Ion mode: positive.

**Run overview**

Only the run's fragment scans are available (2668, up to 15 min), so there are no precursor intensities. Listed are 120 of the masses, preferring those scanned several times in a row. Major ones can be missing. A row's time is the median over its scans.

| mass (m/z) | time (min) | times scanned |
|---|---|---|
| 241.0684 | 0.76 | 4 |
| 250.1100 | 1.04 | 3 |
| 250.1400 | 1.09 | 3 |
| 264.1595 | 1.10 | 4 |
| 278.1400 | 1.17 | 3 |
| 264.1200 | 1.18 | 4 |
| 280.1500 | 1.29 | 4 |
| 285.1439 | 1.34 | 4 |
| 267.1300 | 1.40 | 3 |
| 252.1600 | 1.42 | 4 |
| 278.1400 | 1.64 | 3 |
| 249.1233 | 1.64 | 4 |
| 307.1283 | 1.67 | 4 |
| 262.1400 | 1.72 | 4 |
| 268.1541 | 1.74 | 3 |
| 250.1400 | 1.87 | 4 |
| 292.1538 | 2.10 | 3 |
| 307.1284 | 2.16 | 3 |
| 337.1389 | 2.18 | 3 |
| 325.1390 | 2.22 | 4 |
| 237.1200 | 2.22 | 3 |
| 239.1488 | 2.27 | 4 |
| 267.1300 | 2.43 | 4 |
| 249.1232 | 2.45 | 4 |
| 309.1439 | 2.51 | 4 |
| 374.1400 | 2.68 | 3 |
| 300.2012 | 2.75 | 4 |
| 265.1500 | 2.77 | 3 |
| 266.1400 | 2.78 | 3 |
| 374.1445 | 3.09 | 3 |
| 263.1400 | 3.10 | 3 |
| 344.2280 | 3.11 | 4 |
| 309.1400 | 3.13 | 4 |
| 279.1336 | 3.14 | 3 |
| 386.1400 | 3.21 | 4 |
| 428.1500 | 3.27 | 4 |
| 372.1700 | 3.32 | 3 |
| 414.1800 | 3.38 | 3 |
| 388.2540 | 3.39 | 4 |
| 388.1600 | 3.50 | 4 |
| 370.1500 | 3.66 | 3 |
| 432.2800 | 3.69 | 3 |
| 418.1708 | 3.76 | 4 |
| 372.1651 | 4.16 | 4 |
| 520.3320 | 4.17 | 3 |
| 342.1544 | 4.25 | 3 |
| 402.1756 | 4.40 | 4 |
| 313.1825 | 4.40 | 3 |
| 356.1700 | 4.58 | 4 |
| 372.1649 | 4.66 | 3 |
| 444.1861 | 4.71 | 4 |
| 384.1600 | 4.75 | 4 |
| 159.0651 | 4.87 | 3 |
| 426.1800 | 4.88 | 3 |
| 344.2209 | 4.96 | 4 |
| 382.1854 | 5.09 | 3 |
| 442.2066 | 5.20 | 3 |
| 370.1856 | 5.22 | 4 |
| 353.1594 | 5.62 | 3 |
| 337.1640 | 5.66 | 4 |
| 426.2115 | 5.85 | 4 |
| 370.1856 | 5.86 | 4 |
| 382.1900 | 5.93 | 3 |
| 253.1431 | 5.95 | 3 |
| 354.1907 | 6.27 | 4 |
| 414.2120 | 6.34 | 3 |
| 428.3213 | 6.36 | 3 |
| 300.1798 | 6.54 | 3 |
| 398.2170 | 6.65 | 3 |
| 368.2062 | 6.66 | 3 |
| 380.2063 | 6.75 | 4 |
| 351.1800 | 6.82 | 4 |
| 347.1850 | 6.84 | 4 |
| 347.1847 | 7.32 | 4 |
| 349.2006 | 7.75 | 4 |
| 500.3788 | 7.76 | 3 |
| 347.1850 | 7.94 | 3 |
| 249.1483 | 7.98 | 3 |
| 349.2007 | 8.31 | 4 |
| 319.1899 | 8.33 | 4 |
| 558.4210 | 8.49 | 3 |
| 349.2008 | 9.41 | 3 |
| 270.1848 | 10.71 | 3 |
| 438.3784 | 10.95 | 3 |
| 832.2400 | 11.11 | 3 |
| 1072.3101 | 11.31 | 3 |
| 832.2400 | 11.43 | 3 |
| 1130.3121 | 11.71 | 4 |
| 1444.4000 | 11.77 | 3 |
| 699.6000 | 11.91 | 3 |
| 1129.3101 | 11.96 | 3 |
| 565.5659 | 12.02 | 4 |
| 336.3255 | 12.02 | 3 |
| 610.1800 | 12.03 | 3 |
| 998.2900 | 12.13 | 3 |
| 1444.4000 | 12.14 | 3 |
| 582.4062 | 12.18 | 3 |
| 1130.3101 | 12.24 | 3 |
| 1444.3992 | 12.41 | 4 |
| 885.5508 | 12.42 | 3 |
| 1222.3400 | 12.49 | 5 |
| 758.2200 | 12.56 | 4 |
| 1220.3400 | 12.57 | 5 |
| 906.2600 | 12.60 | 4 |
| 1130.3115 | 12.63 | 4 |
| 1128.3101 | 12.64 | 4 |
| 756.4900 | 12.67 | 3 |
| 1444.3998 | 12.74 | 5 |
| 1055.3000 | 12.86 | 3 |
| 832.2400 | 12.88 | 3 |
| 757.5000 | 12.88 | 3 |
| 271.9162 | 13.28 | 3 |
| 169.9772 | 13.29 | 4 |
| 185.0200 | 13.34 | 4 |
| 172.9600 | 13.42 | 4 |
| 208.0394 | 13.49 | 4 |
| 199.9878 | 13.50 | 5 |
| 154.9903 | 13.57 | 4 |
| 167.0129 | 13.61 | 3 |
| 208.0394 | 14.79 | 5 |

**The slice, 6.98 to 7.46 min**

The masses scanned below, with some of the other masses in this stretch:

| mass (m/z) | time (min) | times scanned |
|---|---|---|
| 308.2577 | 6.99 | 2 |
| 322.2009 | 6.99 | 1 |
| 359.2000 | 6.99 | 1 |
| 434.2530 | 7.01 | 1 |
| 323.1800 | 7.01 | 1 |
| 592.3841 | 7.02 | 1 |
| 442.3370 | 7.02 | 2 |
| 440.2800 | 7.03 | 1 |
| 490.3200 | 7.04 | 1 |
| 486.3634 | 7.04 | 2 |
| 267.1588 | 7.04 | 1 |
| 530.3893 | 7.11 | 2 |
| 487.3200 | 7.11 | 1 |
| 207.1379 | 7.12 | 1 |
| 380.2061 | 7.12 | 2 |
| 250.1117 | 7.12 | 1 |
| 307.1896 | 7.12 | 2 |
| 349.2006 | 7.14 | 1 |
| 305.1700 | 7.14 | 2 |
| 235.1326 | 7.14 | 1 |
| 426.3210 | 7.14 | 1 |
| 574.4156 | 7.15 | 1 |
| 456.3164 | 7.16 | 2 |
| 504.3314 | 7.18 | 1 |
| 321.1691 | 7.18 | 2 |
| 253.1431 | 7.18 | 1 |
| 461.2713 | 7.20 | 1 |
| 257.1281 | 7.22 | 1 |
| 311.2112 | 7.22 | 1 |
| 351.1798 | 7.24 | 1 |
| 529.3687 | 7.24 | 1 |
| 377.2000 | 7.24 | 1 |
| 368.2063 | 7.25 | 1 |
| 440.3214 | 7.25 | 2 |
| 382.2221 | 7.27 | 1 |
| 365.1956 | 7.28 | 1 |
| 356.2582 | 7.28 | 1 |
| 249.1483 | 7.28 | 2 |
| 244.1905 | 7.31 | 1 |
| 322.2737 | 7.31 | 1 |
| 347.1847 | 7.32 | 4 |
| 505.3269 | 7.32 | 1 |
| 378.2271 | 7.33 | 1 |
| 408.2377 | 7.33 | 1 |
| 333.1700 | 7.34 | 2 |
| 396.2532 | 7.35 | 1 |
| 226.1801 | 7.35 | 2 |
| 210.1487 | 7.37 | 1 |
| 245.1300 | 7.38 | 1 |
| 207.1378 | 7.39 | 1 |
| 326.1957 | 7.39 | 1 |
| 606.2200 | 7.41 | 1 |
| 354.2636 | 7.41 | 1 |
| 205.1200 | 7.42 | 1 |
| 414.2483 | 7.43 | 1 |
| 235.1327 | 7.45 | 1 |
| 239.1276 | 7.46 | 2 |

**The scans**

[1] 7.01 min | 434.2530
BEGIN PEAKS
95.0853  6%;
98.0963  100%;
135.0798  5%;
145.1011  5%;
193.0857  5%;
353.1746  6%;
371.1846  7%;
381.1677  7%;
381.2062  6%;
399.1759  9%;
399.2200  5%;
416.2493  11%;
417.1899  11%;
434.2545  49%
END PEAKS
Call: C24H36NO6+; most likely C24H35NO6 as [M+H]+. No structure assigned. This scan alone may not settle the call.
Fragment ions:
  434.2545 = C24H36NO6+ precursor
  381.2062 = C24H29O4+ (2 H2O + NH3 lost)
  371.1846 = C22H27O5+
  353.1746 = C22H25O4+
  193.0857 = C11H13O3+
  135.0798 = C9H11O+
  98.0963 = C6H12N+
  95.0853 = C7H11+

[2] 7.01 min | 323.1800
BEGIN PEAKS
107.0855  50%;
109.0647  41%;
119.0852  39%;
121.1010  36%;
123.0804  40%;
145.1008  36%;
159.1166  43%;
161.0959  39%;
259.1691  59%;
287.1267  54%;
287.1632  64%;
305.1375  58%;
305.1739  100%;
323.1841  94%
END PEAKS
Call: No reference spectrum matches. Formula: undetermined. Low-mass fragments fit 159.1166 C12H15+, 123.0804 C8H11O+, 121.1010 C9H13+, 119.0852 C9H11+, 109.0647 C7H9O+, 107.0855 C8H11+.

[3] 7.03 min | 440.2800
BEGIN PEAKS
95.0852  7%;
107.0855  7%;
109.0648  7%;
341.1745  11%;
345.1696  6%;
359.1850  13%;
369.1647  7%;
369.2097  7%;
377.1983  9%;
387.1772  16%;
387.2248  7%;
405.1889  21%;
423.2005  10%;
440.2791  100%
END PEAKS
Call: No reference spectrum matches. Formula: undetermined. Low-mass fragments fit 109.0648 C7H9O+, 107.0855 C8H11+, 95.0852 C7H11+.

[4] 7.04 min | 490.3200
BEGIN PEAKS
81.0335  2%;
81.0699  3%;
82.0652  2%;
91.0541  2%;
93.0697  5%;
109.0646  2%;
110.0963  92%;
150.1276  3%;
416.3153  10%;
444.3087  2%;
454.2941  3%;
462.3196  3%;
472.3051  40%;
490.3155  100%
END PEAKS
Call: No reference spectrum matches. Formula: undetermined. Low-mass fragments fit 110.0963 C7H12N+, 93.0697 C7H9+.

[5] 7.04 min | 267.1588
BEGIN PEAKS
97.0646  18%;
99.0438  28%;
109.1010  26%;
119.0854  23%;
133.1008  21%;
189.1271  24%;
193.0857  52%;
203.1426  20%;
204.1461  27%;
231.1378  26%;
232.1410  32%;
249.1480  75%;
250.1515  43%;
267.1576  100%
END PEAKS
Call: C15H23O4+; most likely C15H22O4 as [M+H]+. No structure assigned.
Fragment ions:
  267.1576 = C15H23O4+ precursor
  249.1480 = C15H21O3+ (H2O lost)
  231.1378 = C15H19O2+ (2 H2O lost)
  203.1426 = C14H19O+ (CH2O2 + H2O lost)
  193.0857 = C11H13O3+ (C4H10O lost)
  189.1271 = C13H17O+ (C2H6O3 lost)
  133.1008 = C10H13+
  119.0854 = C9H11+
  109.1010 = C8H13+
  99.0438 = C5H7O2+
  97.0646 = C6H9O+

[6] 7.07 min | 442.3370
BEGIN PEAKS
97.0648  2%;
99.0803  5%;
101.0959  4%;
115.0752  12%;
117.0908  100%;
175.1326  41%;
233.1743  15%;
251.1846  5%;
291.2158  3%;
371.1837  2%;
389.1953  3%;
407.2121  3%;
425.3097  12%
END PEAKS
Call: [M+NH4]+ of C21H44O8, probably PPG (7), CC(O)COC(C)COC(C)COC(C)COC(C)COC(C)COC(C)CO. Likely class: Organooxygen compounds.
Fragment ions:
  425.3097 = C21H45O8+ (NH3 lost)
  251.1846 = C12H27O5+
  233.1743 = C12H25O4+
  175.1326 = C9H19O3+
  117.0908 = C6H13O2+
  115.0752 = C6H11O2+
  99.0803 = C6H11O+
Chance of each structure for C21H44O8 [M+NH4]+:
  75% PPG (7), CC(O)COC(C)COC(C)COC(C)COC(C)COC(C)COC(C)CO
  4% CC(O)COCC(C)OCC(C)OCC(C)OCC(C)OCC(C)OCC(C)O
  21% not listed

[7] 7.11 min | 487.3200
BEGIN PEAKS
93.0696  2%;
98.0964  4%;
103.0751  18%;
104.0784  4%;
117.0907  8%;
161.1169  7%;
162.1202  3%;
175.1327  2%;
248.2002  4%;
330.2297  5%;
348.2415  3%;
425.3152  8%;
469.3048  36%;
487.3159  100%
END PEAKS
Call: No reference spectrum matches. Formula: undetermined. Low-mass fragments fit 161.1169 C8H17O3+, 117.0907 C6H13O2+, 103.0751 C5H11O2+, 98.0964 C6H12N+, 93.0696 C7H9+.

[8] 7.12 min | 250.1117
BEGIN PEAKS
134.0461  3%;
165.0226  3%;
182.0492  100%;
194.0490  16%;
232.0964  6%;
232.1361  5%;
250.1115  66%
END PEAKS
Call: Tentatively N-(3-methylbut-2-enyl)-2-methylsulfanyl-7H-purin-6-amine, CSc1nc(NCC=C(C)C)c2[nH]cnc2n1 (C11H15N5S, [M+H]+).
Fragment ions:
  250.1115 = C11H16N5S+ precursor
  194.0490 = C7H8N5S+ (C4H8 lost)
  182.0492 = C6H8N5S+ (C5H8 lost)
Chance of each structure for C11H15N5S [M+H]+:
  60% N-(3-methylbut-2-enyl)-2-methylsulfanyl-7H-purin-6-amine, CSc1nc(NCC=C(C)C)c2[nH]cnc2n1
  40% not listed

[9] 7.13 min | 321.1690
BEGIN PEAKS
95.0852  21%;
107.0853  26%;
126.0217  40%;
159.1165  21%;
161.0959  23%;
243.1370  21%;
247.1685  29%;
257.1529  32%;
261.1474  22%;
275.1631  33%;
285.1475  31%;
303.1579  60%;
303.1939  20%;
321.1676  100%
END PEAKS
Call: C18H25O5+; most likely C18H24O5 as [M+H]+. No structure assigned.
Fragment ions:
  321.1676 = C18H25O5+ precursor
  303.1579 = C18H23O4+ (H2O lost)
  285.1475 = C18H21O3+ (2 H2O lost)
  275.1631 = C17H23O3+ (CH2O2 lost)
  261.1474 = C16H21O3+ (C2H4O2 lost)
  257.1529 = C17H21O2+ (CH2O2 + H2O lost)
  247.1685 = C16H23O2+ (C2H2O3 lost)
  243.1370 = C16H19O2+ (C2H6O3 lost)
  161.0959 = C11H13O+
  159.1165 = C12H15+
  107.0853 = C8H11+
  95.0852 = C7H11+

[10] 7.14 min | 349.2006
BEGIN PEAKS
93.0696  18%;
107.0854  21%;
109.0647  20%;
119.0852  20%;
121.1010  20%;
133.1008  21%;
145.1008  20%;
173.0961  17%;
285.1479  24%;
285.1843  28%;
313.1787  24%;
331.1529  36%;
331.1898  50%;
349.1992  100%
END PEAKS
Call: C20H29O5+; most likely C20H28O5 as [M+H]+. No structure assigned.
Fragment ions:
  349.1992 = C20H29O5+ precursor
  331.1898 = C20H27O4+ (H2O lost)
  313.1787 = C20H25O3+ (2 H2O lost)
  285.1843 = C19H25O2+ (CH2O2 + H2O lost)
  285.1479 = C18H21O3+
  173.0961 = C12H13O+
  133.1008 = C10H13+
  121.1010 = C9H13+
  119.0852 = C9H11+
  109.0647 = C7H9O+
  107.0854 = C8H11+
  93.0696 = C7H9+

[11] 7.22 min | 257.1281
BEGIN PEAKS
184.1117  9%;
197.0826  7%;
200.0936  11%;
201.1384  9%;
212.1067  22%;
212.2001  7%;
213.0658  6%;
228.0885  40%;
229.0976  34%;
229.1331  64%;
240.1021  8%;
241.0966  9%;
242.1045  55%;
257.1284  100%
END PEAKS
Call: Ion formula C15H17N2O2+; adduct and structure open.
Fragment ions:
  257.1284 = C15H17N2O2+ precursor
  242.1045 = C14H14N2O2+•
  241.0966 = C14H13N2O2+ (CH4 lost)
  240.1021 = C15H14NO2+ (NH3 lost)
  229.1331 = C14H17N2O+ (CO lost)
  229.0976 = C13H13N2O2+ (C2H4 lost)
  228.0885 = C13H12N2O2+•
  213.0658 = C12H9N2O2+ (C3H8 lost)
  212.1067 = C14H14NO+ (CH3NO lost)
  201.1384 = C13H17N2+ (C2O2 lost)
  200.0936 = C12H12N2O+•
  197.0826 = C13H11NO+•
  184.1117 = C13H14N+ (C2H3NO2 lost)

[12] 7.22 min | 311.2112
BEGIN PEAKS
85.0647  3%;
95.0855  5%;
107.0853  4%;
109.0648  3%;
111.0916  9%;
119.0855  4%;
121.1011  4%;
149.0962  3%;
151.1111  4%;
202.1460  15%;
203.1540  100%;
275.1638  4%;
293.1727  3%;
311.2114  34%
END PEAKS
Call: Ion formula C20H27N2O+; adduct and structure open.
Fragment ions:
  311.2114 = C20H27N2O+ precursor
  203.1540 = C13H19N2+
  202.1460 = C13H18N2+•
  111.0916 = C6H11N2+
  107.0853 = C8H11+
  95.0855 = C7H11+

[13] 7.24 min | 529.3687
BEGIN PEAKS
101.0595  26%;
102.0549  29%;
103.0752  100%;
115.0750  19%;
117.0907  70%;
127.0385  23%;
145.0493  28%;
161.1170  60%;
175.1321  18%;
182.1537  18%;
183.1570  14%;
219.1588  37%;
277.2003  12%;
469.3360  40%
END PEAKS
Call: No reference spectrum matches. Formula: undetermined. Low-mass fragments fit 161.1170 C8H17O3+, 145.0493 C6H9O4+, 127.0385 C6H7O3+, 117.0907 C6H13O2+, 115.0750 C6H11O2+, 103.0752 C5H11O2+, 102.0549 C4H8NO2+, 101.0595 C5H9O2+.

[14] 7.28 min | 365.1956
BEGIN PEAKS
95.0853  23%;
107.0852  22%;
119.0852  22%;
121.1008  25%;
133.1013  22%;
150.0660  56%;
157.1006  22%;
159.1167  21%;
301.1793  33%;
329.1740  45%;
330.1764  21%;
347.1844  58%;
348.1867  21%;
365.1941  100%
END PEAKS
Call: C20H29O6+; most likely C20H28O6 as [M+H]+. No structure assigned.
Fragment ions:
  365.1941 = C20H29O6+ precursor
  347.1844 = C20H27O5+ (H2O lost)
  329.1740 = C20H25O4+ (2 H2O lost)
  301.1793 = C19H25O3+ (CH2O2 + H2O lost)
  159.1167 = C12H15+
  157.1006 = C12H13+
  133.1013 = C10H13+
  121.1008 = C9H13+
  119.0852 = C9H11+
  107.0852 = C8H11+
  95.0853 = C7H11+

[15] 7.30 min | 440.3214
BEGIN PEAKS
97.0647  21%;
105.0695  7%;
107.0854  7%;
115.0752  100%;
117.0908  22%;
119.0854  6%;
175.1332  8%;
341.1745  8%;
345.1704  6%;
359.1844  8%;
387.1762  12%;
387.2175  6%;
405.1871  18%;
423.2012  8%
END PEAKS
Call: C21H46NO8+; most likely C21H42O8 as [M+NH4]+. No structure assigned. Likely class: Organooxygen compounds.
Fragment ions:
  175.1332 = C9H19O3+
  119.0854 = C9H11+
  117.0908 = C6H13O2+
  115.0752 = C6H11O2+
  107.0854 = C8H11+
  105.0695 = C8H9+
  97.0647 = C6H9O+

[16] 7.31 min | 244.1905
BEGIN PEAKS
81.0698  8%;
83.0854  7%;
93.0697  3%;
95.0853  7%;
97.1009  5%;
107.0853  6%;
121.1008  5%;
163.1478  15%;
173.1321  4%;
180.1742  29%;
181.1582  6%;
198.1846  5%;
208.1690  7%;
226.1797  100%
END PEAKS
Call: C13H26NO3+; most likely C13H25NO3 as [M+H]+. No structure assigned. Likely class: Fatty Acyls.
Fragment ions:
  226.1797 = C13H24NO2+ (H2O lost)
  208.1690 = C13H22NO+ (2 H2O lost)
  198.1846 = C12H24NO+ (CH2O2 lost)
  181.1582 = C12H21O+ (CH5NO2 lost)
  180.1742 = C12H22N+ (CH2O2 + H2O lost)
  173.1321 = C13H17+
  163.1478 = C12H19+
  121.1008 = C9H13+
  107.0853 = C8H11+
  97.1009 = C7H13+
  95.0853 = C7H11+
  83.0854 = C6H11+
  81.0698 = C6H9+
Chance of each structure for C13H25NO3 [M+H]+:
  21% 13-amino-13-oxotridecanoic acid, NC(=O)CCCCCCCCCCCC(=O)O (in silico)
  79% not listed

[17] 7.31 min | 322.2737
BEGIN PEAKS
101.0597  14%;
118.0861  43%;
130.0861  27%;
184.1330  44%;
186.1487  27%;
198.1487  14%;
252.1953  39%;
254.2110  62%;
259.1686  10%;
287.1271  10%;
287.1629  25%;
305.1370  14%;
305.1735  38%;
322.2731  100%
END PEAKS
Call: Ion formula C20H36NO2+; adduct and structure open.
Fragment ions:
  322.2731 = C20H36NO2+ precursor
  254.2110 = C15H28NO2+ (C5H8 lost)
  252.1953 = C15H26NO2+ (C5H10 lost)
  198.1487 = C11H20NO2+
  186.1487 = C10H20NO2+
  184.1330 = C10H18NO2+
  130.0861 = C6H12NO2+
  118.0861 = C5H12NO2+
  101.0597 = C5H9O2+

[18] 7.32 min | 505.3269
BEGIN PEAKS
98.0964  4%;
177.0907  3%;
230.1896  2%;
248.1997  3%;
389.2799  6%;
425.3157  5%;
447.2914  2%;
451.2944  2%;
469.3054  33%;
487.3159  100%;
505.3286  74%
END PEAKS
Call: Ion formula C28H45N2O6+; adduct and structure open.
Fragment ions:
  505.3286 = C28H45N2O6+ precursor
  487.3159 = C28H43N2O5+ (H2O lost)
  469.3054 = C28H41N2O4+ (2 H2O lost)
  425.3157 = C27H41N2O2+ (CH4O4 lost)
  389.2799 = C23H37N2O3+

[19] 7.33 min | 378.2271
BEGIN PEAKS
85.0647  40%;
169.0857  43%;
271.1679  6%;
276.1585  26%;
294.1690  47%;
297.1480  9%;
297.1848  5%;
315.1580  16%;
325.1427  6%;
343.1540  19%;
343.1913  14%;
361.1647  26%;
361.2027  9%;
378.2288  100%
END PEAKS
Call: Ion formula C21H32NO5+; adduct and structure open.
Fragment ions:
  378.2288 = C21H32NO5+ precursor
  315.1580 = C19H23O4+
  297.1848 = C20H25O2+
  297.1480 = C19H21O3+
  294.1690 = C16H24NO4+ (C5H8O lost)
  276.1585 = C16H22NO3+
  271.1679 = C18H23O2+
  169.0857 = C9H13O3+
  85.0647 = C5H9O+

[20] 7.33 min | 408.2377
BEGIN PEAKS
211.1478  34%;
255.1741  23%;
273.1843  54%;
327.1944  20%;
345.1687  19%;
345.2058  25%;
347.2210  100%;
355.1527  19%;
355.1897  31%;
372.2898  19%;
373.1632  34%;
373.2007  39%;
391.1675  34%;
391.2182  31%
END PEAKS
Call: C22H34NO6+; most likely C22H30O6 as [M+NH4]+. No structure assigned.
Fragment ions:
  373.2007 = C22H29O5+ (H2O + NH3 lost)
  355.1897 = C22H27O4+ (2 H2O + NH3 lost)
  347.2210 = C21H31O4+ (CH3NO2 lost)
  345.2058 = C21H29O4+ (CH5NO2 lost)
  345.1687 = C20H25O5+
  327.1944 = C21H27O3+
  273.1843 = C18H25O2+
  255.1741 = C18H23O+
  211.1478 = C16H19+

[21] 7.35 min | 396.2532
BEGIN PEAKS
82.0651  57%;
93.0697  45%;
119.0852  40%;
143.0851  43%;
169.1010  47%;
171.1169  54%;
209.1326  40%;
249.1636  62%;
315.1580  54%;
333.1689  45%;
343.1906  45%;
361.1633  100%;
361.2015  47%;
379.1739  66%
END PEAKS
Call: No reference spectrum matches. Formula: undetermined. Low-mass fragments fit 171.1169 C13H15+, 169.1010 C13H13+, 143.0851 C11H11+, 119.0852 C9H11+, 93.0697 C7H9+, 82.0651 C5H8N+.

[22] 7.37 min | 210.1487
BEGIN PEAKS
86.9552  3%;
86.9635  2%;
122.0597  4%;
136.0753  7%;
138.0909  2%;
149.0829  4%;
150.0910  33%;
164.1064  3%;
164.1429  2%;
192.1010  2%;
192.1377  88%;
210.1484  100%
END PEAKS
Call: C12H20NO2+; most likely C12H19NO2 as [M+H]+. No structure assigned.
Fragment ions:
  210.1484 = C12H20NO2+ precursor
  192.1377 = C12H18NO+ (H2O lost)
  150.0910 = C9H12NO+ (C3H8O lost)
  136.0753 = C8H10NO+ (C4H10O lost)
  122.0597 = C7H8NO+ (C5H12O lost)

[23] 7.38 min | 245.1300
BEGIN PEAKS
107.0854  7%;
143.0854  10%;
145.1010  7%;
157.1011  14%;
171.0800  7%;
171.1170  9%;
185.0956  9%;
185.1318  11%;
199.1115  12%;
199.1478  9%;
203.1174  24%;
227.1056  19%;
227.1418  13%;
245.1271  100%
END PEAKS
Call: Ion formula probably C14H17N2O2+.
Fragment ions:
  245.1271 = C14H17N2O2+ precursor
  203.1174 = C12H15N2O+ (C2H2O lost)
  185.0956 = C13H13O+ (CH4N2O lost)
  171.1170 = C13H15+ (CH2N2O2 lost)
  171.0800 = C12H11O+ (C2H6N2O lost)
  157.1011 = C12H13+ (C2H4N2O2 lost)
  143.0854 = C11H11+
  107.0854 = C8H11+

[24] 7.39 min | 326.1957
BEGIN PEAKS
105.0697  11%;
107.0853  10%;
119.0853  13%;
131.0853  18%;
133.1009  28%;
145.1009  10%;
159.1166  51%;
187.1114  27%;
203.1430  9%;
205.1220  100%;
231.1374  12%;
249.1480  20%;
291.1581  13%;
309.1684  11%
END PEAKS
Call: Ion formula C17H28NO5+; adduct and structure open.
Fragment ions:
  309.1684 = C17H25O5+ (NH3 lost)
  291.1581 = C17H23O4+ (H2O + NH3 lost)
  249.1480 = C15H21O3+ (C2H7NO2 lost)
  231.1374 = C15H19O2+
  205.1220 = C13H17O2+
  203.1430 = C14H19O+
  159.1166 = C12H15+
  133.1009 = C10H13+
  131.0853 = C10H11+
  119.0853 = C9H11+
  107.0853 = C8H11+
  105.0697 = C8H9+

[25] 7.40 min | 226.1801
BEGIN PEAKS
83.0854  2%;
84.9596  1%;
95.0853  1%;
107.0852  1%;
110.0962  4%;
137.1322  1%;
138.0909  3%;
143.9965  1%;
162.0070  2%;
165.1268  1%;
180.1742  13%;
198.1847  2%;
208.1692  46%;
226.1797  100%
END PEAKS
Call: Appears at about the same time as scan 16, and the two masses fit one molecule, C13H25NO3, as [M+H]+ there and [M+H-H2O]+ here. That would make the ion C13H24NO2+.
Fragment ions:
  226.1797 = C13H24NO2+ precursor
  208.1692 = C13H22NO+ (H2O lost)
  198.1847 = C12H24NO+ (CO lost)
  180.1742 = C12H22N+ (CH2O2 lost)
  138.0909 = C8H12NO+ (C5H12O lost)
  110.0962 = C7H12N+

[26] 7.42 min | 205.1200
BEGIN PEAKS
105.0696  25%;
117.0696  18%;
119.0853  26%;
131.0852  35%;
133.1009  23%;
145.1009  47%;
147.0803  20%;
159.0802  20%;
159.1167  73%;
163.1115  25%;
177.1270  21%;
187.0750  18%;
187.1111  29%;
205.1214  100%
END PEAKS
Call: Ion formula C13H17O2+; adduct and structure open.
Fragment ions:
  205.1214 = C13H17O2+ precursor
  187.1111 = C13H15O+ (H2O lost)
  177.1270 = C12H17O+ (CO lost)
  163.1115 = C11H15O+ (C2H2O lost)
  159.1167 = C12H15+ (CH2O2 lost)
  159.0802 = C11H11O+ (C2H6O lost)
  147.0803 = C10H11O+ (C3H6O lost)
  133.1009 = C10H13+ (C3H4O2 lost)
  131.0852 = C10H11+ (C3H6O2 lost)
  119.0853 = C9H11+ (C4H6O2 lost)
  117.0696 = C9H9+ (C4H8O2 lost)
  105.0696 = C8H9+

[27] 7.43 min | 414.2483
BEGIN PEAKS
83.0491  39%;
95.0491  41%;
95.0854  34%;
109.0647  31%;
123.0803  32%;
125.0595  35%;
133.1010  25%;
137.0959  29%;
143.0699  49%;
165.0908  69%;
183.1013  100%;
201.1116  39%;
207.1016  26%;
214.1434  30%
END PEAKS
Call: C21H36NO7+; most likely C21H35NO7 as [M+H]+. No structure assigned.
Fragment ions:
  214.1434 = C11H20NO3+
  207.1016 = C12H15O3+
  201.1116 = C10H17O4+
  183.1013 = C10H15O3+
  165.0908 = C10H13O2+
  143.0699 = C7H11O3+
  137.0959 = C9H13O+
  133.1010 = C10H13+
  125.0595 = C7H9O2+
  123.0803 = C8H11O+
  109.0647 = C7H9O+
  95.0854 = C7H11+
  95.0491 = C6H7O+
  83.0491 = C5H7O+

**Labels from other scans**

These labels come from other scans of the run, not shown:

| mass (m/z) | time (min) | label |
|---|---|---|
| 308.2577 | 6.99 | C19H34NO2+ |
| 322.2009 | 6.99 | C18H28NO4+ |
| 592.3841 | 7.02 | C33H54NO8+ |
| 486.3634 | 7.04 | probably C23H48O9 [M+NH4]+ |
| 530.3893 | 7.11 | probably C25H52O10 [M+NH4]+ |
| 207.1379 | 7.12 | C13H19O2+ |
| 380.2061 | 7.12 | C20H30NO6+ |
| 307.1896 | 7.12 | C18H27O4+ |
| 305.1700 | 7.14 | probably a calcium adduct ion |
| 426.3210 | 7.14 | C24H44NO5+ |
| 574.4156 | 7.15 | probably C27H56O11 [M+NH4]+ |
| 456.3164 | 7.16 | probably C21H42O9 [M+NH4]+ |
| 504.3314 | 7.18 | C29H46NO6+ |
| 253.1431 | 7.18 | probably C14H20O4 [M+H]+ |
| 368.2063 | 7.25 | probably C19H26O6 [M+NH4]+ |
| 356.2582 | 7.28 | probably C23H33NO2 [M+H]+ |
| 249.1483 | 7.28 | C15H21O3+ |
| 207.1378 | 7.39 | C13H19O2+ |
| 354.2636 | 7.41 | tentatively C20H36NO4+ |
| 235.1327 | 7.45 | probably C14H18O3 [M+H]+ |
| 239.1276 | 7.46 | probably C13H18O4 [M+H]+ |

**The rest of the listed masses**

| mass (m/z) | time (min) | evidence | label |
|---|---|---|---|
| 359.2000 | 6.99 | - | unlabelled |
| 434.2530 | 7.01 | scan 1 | probably C24H35NO6 [M+H]+ |
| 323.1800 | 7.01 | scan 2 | unlabelled |
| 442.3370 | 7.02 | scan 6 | likely PPG (7), C21H44O8 [M+NH4]+, usually a lab contaminant |
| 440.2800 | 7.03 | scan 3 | unlabelled |
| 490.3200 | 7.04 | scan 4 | unlabelled |
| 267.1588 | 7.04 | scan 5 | probably C15H22O4 [M+H]+ |
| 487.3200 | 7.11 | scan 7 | unlabelled |
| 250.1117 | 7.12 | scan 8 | tentatively N-(3-methylbut-2-enyl)-2-methylsulfanyl-7H-purin-6-amine, C11H15N5S [M+H]+ |
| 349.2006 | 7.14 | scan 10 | probably C20H28O5 [M+H]+ |
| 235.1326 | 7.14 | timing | probably [M+H-H2O]+ of the molecule that gives 253.1431 (C14H20O4) |
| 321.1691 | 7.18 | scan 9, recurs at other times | probably C18H24O5 [M+H]+ (perhaps background, or a peak's tail) |
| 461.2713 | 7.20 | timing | probably [M+Na]+ of the molecule that gives 456.3164 (C21H42O9) |
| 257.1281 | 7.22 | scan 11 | C15H17N2O2+ |
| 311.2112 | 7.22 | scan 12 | C20H27N2O+ |
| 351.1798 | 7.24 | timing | probably [M+H]+ of the molecule that gives 368.2063 (C19H26O6) |
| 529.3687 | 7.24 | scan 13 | unlabelled |
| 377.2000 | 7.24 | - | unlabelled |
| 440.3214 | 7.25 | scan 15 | probably C21H42O8 [M+NH4]+ |
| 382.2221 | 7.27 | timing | probably [M+NH4]+ of the molecule that gives 365.1956 (C20H28O6) |
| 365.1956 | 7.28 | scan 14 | probably C20H28O6 [M+H]+ |
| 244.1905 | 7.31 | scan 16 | probably C13H25NO3 [M+H]+ |
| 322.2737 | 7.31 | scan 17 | C20H36NO2+ |
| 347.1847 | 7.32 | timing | probably [M+H-H2O]+ of the molecule that gives 365.1956 (C20H28O6) |
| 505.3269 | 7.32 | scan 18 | C28H45N2O6+ |
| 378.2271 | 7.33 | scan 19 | C21H32NO5+ |
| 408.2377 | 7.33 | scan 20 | probably C22H30O6 [M+NH4]+ |
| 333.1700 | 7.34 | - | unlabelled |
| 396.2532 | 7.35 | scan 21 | unlabelled |
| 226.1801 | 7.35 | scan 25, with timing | probably [M+H-H2O]+ of the molecule that gives 244.1905 (C13H25NO3) |
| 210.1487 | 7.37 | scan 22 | probably C12H19NO2 [M+H]+ |
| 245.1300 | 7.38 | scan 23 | tentatively C14H17N2O2+ |
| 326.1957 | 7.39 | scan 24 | C17H28NO5+ |
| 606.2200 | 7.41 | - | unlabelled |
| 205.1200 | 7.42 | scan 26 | C13H17O2+ |
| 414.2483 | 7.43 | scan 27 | probably C21H35NO7 [M+H]+ |

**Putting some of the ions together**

- At 7.16 min, 2 masses probably come from one molecule, C21H42O9: 456.3164 [M+NH4]+ and 461.2713 [M+Na]+.
- At 7.18 min, 2 masses probably come from one molecule, C14H20O4: 253.1431 [M+H]+ and 235.1326 [M+H-H2O]+.
- At 7.25 min, 2 masses probably come from one molecule, C19H26O6: 368.2063 [M+NH4]+ and 351.1798 [M+H]+.
- At 7.28 min, 3 masses probably come from one molecule, C20H28O6: 365.1956 [M+H]+, 382.2221 [M+NH4]+ and 347.1847 [M+H-H2O]+.
- At 7.31 min, 2 masses probably come from one molecule, C13H25NO3: 244.1905 [M+H]+ and 226.1801 [M+H-H2O]+.